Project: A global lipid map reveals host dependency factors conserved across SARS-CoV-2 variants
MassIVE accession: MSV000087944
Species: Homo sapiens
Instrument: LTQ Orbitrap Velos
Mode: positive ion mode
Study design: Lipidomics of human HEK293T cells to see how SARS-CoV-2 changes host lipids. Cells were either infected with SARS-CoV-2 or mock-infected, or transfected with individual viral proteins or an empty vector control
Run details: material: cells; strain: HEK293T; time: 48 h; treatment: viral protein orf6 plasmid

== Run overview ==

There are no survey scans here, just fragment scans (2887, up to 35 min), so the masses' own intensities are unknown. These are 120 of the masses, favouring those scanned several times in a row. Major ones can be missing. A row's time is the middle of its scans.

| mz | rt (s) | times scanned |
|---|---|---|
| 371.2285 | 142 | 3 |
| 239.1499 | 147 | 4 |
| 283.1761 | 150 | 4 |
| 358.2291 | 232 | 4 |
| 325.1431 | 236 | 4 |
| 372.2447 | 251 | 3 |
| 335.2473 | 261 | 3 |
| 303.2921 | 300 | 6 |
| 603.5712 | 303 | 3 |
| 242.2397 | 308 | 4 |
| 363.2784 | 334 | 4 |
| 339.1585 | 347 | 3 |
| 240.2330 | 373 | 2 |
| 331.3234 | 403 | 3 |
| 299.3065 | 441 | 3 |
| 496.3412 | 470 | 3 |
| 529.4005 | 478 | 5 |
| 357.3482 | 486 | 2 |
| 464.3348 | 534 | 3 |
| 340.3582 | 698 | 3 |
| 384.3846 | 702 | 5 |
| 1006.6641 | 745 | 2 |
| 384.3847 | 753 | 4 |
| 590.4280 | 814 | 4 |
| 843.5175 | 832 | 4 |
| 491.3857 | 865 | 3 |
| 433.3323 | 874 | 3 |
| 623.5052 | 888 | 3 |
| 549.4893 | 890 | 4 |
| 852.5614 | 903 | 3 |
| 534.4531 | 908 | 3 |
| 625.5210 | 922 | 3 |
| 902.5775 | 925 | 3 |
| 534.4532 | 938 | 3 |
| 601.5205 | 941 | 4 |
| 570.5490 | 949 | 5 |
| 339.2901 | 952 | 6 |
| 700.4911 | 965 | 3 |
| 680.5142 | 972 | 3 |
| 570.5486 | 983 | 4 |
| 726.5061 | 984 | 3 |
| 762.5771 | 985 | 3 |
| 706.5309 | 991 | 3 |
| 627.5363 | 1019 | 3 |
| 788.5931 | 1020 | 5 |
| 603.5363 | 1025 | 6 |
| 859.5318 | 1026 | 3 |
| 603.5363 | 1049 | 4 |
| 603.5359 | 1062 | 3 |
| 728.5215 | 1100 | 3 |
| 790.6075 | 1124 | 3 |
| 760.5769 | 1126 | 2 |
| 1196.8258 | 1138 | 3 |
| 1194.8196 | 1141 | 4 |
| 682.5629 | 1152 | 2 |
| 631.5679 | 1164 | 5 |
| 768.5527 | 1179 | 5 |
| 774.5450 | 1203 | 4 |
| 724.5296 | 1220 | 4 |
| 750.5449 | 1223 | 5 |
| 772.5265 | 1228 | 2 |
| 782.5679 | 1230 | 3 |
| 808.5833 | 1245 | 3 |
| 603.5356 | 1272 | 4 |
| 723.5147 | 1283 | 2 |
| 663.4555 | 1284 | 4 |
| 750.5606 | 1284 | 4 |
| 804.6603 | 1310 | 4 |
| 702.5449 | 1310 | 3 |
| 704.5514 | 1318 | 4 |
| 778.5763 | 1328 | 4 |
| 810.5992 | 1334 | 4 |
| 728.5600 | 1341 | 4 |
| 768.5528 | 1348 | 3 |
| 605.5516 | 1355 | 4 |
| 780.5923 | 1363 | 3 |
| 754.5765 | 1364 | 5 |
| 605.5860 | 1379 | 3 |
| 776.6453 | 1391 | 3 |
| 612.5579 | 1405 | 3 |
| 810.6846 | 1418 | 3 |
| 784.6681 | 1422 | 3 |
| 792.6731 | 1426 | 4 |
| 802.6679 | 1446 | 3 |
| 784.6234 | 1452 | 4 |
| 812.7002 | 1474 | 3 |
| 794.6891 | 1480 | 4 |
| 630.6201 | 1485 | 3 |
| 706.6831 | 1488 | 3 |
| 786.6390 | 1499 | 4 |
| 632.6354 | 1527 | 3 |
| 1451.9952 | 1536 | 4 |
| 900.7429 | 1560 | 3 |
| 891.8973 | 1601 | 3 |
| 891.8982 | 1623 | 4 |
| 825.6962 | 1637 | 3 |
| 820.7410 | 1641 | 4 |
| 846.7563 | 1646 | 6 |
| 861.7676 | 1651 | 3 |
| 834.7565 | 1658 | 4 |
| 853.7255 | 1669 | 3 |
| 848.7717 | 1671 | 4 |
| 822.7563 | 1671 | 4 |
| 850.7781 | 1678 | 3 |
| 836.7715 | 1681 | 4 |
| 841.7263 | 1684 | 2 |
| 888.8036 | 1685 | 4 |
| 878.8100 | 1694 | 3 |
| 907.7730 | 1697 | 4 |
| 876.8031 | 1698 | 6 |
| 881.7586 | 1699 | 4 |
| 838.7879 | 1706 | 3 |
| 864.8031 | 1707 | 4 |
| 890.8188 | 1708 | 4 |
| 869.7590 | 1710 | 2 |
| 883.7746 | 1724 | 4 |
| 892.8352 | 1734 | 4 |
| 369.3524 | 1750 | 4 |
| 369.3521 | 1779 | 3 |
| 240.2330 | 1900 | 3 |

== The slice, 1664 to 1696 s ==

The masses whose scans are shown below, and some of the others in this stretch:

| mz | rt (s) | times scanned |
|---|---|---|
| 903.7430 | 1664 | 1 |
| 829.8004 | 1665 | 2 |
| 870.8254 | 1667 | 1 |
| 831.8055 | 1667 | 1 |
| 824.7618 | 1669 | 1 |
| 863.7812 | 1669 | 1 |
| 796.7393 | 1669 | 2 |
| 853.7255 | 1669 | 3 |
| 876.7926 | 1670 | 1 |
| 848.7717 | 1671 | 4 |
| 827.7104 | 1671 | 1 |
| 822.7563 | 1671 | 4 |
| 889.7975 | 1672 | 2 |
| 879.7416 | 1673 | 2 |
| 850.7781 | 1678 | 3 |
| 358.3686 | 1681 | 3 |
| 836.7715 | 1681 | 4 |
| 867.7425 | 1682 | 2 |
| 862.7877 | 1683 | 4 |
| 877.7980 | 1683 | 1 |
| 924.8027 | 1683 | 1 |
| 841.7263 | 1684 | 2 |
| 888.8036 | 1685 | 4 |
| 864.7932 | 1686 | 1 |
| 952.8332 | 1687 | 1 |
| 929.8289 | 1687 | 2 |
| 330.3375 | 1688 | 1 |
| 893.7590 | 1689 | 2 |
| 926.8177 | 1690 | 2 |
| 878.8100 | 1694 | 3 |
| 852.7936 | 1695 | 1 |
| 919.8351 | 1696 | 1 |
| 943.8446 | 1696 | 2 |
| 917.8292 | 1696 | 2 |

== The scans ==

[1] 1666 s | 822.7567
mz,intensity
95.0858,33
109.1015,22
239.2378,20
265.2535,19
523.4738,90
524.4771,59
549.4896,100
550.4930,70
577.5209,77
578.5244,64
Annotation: triacylglycerol; TG 48:1; C51H96O6; [M+NH4]+.
Assigned peaks: 95.0858: C7H11+; 109.1015: C8H13+; 239.2378: C16H31O+; 265.2535: C18H33O+; 523.4738: C33H63O4+; 549.4896: C35H65O4+; 577.5209: C37H69O4+

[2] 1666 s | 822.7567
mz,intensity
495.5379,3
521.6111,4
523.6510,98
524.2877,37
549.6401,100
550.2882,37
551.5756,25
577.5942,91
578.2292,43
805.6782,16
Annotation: Best ion formula, uncertain: C51H100NO6+.

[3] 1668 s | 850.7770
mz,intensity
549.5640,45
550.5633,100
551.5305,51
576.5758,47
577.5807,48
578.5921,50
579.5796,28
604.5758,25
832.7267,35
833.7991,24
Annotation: Best ion formula, uncertain: C53H102NO6+. The selected precursor is its M+2 isotope peak.

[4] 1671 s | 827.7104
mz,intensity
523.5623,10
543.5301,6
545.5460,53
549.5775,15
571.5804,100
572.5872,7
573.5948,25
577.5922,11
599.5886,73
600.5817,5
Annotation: Elutes with scan 1, and the two masses fit one molecule, C51H96O6, as [M+NH4]+ there and [M+Na]+ here. That would make the ion C51H96NaO6+.

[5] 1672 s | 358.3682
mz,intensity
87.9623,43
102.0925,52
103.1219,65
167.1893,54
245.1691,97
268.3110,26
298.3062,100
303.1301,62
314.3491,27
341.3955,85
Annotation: Best ion formula, uncertain: C22H48NO2+. Some main peaks are unassigned, so the spectrum may be mixed.

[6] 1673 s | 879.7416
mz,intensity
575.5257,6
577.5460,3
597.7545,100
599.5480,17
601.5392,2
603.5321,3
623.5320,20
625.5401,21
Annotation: The ion is C55H100NaO6+. This scan alone may not settle the call. Some main peaks are unassigned, so the spectrum may be mixed.

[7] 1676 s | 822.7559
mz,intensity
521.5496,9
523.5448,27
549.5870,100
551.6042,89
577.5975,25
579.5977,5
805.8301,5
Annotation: Best ion formula, uncertain: C51H100NO6+. Estimated probability 0.85.
Assigned peaks: 523.5448: C35H71O2+

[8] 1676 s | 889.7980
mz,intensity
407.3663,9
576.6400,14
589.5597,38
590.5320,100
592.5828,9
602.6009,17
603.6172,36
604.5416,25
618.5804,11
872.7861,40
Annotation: Best ion formula, uncertain: C55H105N2O6+. This ion alone may not settle the call.

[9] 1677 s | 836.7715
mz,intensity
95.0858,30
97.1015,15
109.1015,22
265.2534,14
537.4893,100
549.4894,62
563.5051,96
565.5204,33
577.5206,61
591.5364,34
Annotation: Lipid: TG 49:1 (C52H98O6, [M+NH4]+).
Assigned peaks: 95.0858: C7H11+; 97.1015: C7H13+; 109.1015: C8H13+; 265.2534: C18H33O+; 537.4893: C34H65O4+; 549.4894: C35H65O4+; 563.5051: C36H67O4+; 565.5204: C36H69O4+; 577.5206: C37H69O4+; 591.5364: C38H71O4+

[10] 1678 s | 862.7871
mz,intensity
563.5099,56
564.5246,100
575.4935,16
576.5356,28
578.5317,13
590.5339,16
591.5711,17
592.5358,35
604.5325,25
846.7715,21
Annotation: The ion is C54H104NO6+.

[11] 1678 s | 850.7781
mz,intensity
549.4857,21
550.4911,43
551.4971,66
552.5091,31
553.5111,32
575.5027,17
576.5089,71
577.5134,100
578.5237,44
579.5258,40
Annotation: The ion is C53H102NO6+. The selected precursor is its M+2 isotope peak.

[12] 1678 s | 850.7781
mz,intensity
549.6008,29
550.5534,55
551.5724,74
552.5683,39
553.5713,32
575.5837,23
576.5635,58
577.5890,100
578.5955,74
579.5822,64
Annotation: Best ion formula, uncertain: C53H102NO6+. The selected precursor is its M+2 isotope peak.

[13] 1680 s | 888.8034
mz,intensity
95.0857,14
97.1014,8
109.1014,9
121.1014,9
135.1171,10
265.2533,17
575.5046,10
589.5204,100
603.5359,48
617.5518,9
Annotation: [M+NH4]+ of TG 53:3, C56H102O6 (rule-based lipid annotation).
Assigned peaks: 95.0857: C7H11+; 97.1014: C7H13+; 109.1014: C8H13+; 121.1014: C9H13+; 135.1171: C10H15+; 265.2533: C18H33O+; 575.5046: C37H67O4+; 589.5204: C38H69O4+; 603.5359: C39H71O4+; 617.5518: C40H73O4+

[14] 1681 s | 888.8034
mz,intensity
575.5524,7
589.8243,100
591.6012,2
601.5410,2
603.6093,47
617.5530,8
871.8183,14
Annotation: Best ion formula, uncertain: C56H106NO6+. Some main peaks are unassigned, so the spectrum may be mixed.

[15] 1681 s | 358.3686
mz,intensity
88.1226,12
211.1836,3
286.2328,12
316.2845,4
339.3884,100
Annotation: The ion is C22H48NO2+.

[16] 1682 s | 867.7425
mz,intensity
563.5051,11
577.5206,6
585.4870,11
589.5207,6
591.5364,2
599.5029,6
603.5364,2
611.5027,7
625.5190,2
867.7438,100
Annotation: C54H100NaO6+; most likely C54H100O6 as [M+Na]+. No structure assigned. Estimated probability 0.97. Class: Glycerolipids.
Assigned peaks: 563.5051: C36H67O4+; 611.5027: C38H68NaO4+; 625.5190: C39H70NaO4+; 867.7438: precursor

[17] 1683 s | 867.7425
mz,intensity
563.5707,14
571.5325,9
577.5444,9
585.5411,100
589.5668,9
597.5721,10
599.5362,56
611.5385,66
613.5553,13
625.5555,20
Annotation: The ion is C54H100NaO6+. This scan alone may not settle the call.

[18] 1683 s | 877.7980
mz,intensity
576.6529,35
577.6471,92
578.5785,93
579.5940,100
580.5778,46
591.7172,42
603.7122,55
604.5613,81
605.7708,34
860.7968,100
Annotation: Best ion formula, uncertain: C54H105N2O6+. This ion alone may not settle the call.

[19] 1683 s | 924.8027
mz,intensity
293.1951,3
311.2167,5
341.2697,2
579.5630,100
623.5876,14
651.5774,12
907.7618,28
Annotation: Best ion formula, uncertain: C59H106NO6+. This scan alone may not settle the call.

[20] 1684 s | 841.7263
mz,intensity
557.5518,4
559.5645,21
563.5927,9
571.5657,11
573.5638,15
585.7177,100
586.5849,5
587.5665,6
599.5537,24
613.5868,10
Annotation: Comes out with scan 9, and together they fit one molecule, C52H98O6, as [M+NH4]+ there and [M+Na]+ here. That would make the ion C52H98NaO6+.

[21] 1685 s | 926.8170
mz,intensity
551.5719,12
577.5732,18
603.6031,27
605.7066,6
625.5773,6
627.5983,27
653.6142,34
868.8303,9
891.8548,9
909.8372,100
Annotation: The ion is C59H108NO6+. This scan alone may not settle the call.

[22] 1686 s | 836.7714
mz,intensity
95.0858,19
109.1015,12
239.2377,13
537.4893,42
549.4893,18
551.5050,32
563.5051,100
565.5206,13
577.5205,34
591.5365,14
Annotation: triacylglycerol; TG 49:1; C52H98O6; [M+NH4]+. Only the total of carbons and double bonds is known.
Assigned peaks: 95.0858: C7H11+; 109.1015: C8H13+; 239.2377: C16H31O+; 537.4893: C34H65O4+; 549.4893: C35H65O4+; 551.5050: C35H67O4+; 563.5051: C36H67O4+; 565.5206: C36H69O4+; 577.5205: C37H69O4+; 591.5365: C38H71O4+

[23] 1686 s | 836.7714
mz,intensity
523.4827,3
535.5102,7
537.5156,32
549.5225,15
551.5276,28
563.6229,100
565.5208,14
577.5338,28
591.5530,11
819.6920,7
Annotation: Best ion formula, uncertain: C52H102NO6+.

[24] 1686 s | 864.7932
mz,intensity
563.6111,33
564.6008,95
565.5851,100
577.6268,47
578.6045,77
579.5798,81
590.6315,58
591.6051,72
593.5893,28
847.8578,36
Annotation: Best ion formula, uncertain: C54H104NO6+. The selected precursor is its M+2 isotope peak.

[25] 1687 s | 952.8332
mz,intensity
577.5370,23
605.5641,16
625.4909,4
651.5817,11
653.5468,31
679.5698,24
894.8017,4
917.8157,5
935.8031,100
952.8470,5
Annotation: The ion is C61H110NO6+. This scan alone may not settle the call.

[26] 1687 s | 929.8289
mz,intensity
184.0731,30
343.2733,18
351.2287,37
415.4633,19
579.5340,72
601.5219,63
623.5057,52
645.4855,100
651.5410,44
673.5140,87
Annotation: Best ion formula, uncertain: C58H109N2O6+. This ion alone may not settle the call.

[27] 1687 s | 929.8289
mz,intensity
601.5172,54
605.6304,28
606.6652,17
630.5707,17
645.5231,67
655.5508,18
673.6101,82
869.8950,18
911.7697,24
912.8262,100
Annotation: Best ion formula, uncertain: C58H109N2O6+. This ion alone may not settle the call. Estimated probability 0.85.
Assigned peaks: 601.5172: C34H69N2O6+; 645.5231: C39H69N2O5+; 673.6101: C39H81N2O6+; 912.8262: C58H108N2O5+•

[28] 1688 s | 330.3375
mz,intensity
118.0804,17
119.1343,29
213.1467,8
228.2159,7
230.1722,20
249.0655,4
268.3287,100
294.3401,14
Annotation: Best ion formula, uncertain: C20H44NO2+. Some main peaks are unassigned, so the spectrum may be mixed.

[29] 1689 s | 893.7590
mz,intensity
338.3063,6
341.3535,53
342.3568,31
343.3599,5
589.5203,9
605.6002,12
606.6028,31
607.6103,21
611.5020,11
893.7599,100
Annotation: Comes out with scan 13, and the two masses fit one molecule, C56H102O6, as [M+NH4]+ there and [M+Na]+ here. That would make the ion C56H102NaO6+.

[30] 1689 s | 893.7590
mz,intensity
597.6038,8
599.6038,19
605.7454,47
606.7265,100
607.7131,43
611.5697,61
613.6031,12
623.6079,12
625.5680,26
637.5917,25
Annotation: Elutes with scan 13, and together they fit one molecule, C56H102O6, as [M+NH4]+ there and [M+Na]+ here. The ion is then C56H102NaO6+.

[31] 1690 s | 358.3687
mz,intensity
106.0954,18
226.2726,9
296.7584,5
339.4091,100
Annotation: The ion is C22H48NO2+.

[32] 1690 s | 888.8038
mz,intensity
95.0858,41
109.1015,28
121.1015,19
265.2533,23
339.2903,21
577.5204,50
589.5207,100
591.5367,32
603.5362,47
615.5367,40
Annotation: Level 3: TG 53:3 | C56H102O6 | [M+NH4]+.
Assigned peaks: 95.0858: C7H11+; 109.1015: C8H13+; 121.1015: C9H13+; 265.2533: C18H33O+; 339.2903: C21H39O3+; 577.5204: C37H69O4+; 589.5207: C38H69O4+; 591.5367: C38H71O4+; 603.5362: C39H71O4+; 615.5367: C40H71O4+

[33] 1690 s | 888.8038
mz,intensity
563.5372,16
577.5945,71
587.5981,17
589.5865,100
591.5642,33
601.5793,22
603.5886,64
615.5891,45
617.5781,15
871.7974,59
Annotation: The ion is C56H106NO6+. This scan alone may not settle the call.

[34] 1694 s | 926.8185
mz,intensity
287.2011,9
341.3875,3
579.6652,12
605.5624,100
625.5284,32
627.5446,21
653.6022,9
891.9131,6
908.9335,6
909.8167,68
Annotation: The ion is C59H108NO6+. Estimated probability 1.00.
Assigned peaks: 287.2011: C19H27O2+; 909.8167: C59H107NO5+•

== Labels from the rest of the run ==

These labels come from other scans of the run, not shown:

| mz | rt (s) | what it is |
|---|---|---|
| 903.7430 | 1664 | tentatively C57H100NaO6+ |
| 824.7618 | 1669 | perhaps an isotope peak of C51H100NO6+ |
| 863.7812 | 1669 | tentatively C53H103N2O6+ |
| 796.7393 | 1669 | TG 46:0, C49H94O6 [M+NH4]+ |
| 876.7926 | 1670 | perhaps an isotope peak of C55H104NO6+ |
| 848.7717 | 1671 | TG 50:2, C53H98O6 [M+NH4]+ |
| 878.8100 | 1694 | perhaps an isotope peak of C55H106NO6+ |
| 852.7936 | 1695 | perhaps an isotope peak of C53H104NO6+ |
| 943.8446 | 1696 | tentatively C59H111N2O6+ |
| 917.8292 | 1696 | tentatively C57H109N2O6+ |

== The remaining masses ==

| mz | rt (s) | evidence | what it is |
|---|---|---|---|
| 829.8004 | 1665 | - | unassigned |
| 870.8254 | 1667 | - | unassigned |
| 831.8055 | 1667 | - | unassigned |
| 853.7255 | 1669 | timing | probably [M+Na]+ of the molecule that gives 848.7717 (TG 50:2) |
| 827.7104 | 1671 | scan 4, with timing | probably [M+Na]+ of the molecule that gives 822.7563 (TG 48:1) |
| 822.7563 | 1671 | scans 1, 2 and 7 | TG 48:1, C51H96O6 [M+NH4]+ |
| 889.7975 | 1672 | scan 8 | tentatively C55H105N2O6+ |
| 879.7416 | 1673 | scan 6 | probably C55H100NaO6+ (the spectrum may be mixed) |
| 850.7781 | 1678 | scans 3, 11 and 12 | perhaps an isotope peak of C53H102NO6+ |
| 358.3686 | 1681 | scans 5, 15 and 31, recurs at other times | tentatively C22H48NO2+ (the spectrum may be mixed) (perhaps background, or a peak's tail) |
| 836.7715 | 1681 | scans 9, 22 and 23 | TG 49:1, C52H98O6 [M+NH4]+ |
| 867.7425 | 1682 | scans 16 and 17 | probably C54H100O6 [M+Na]+ |
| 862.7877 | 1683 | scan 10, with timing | probably [M+NH4]+ of the molecule that gives 867.7425 (C54H100O6) |
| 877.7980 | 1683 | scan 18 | tentatively C54H105N2O6+ |
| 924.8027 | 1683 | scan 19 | tentatively C59H106NO6+ |
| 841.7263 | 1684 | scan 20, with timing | probably [M+Na]+ of the molecule that gives 836.7715 (TG 49:1) |
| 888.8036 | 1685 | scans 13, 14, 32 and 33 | TG 53:3, C56H102O6 [M+NH4]+ |
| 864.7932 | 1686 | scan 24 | perhaps an isotope peak of C54H104NO6+ |
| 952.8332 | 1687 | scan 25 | probably C61H110NO6+ |
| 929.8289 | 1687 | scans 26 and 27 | tentatively C58H109N2O6+ |
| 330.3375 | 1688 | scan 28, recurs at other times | tentatively C20H44NO2+ (the spectrum may be mixed) (perhaps background, or a peak's tail) |
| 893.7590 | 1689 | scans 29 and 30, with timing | probably [M+Na]+ of the molecule that gives 888.8036 (TG 53:3) |
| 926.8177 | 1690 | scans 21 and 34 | probably C59H108NO6+ |
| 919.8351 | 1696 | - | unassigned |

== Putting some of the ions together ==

- At 1671 s, 2 masses probably come from one molecule, TG 50:2 (C53H98O6): 848.7717 [M+NH4]+ and 853.7255 [M+Na]+.
- At 1671 s, 2 masses probably come from one molecule, TG 48:1 (C51H96O6): 822.7563 [M+NH4]+ and 827.7104 [M+Na]+.
- At 1681 s, 2 masses probably come from one molecule, TG 49:1 (C52H98O6): 836.7715 [M+NH4]+ and 841.7263 [M+Na]+.
- At 1682 s, 2 masses probably come from one molecule, C54H100O6: 867.7425 [M+Na]+ and 862.7877 [M+NH4]+.
- At 1685 s, 2 masses probably come from one molecule, TG 53:3 (C56H102O6): 888.8036 [M+NH4]+ and 893.7590 [M+Na]+.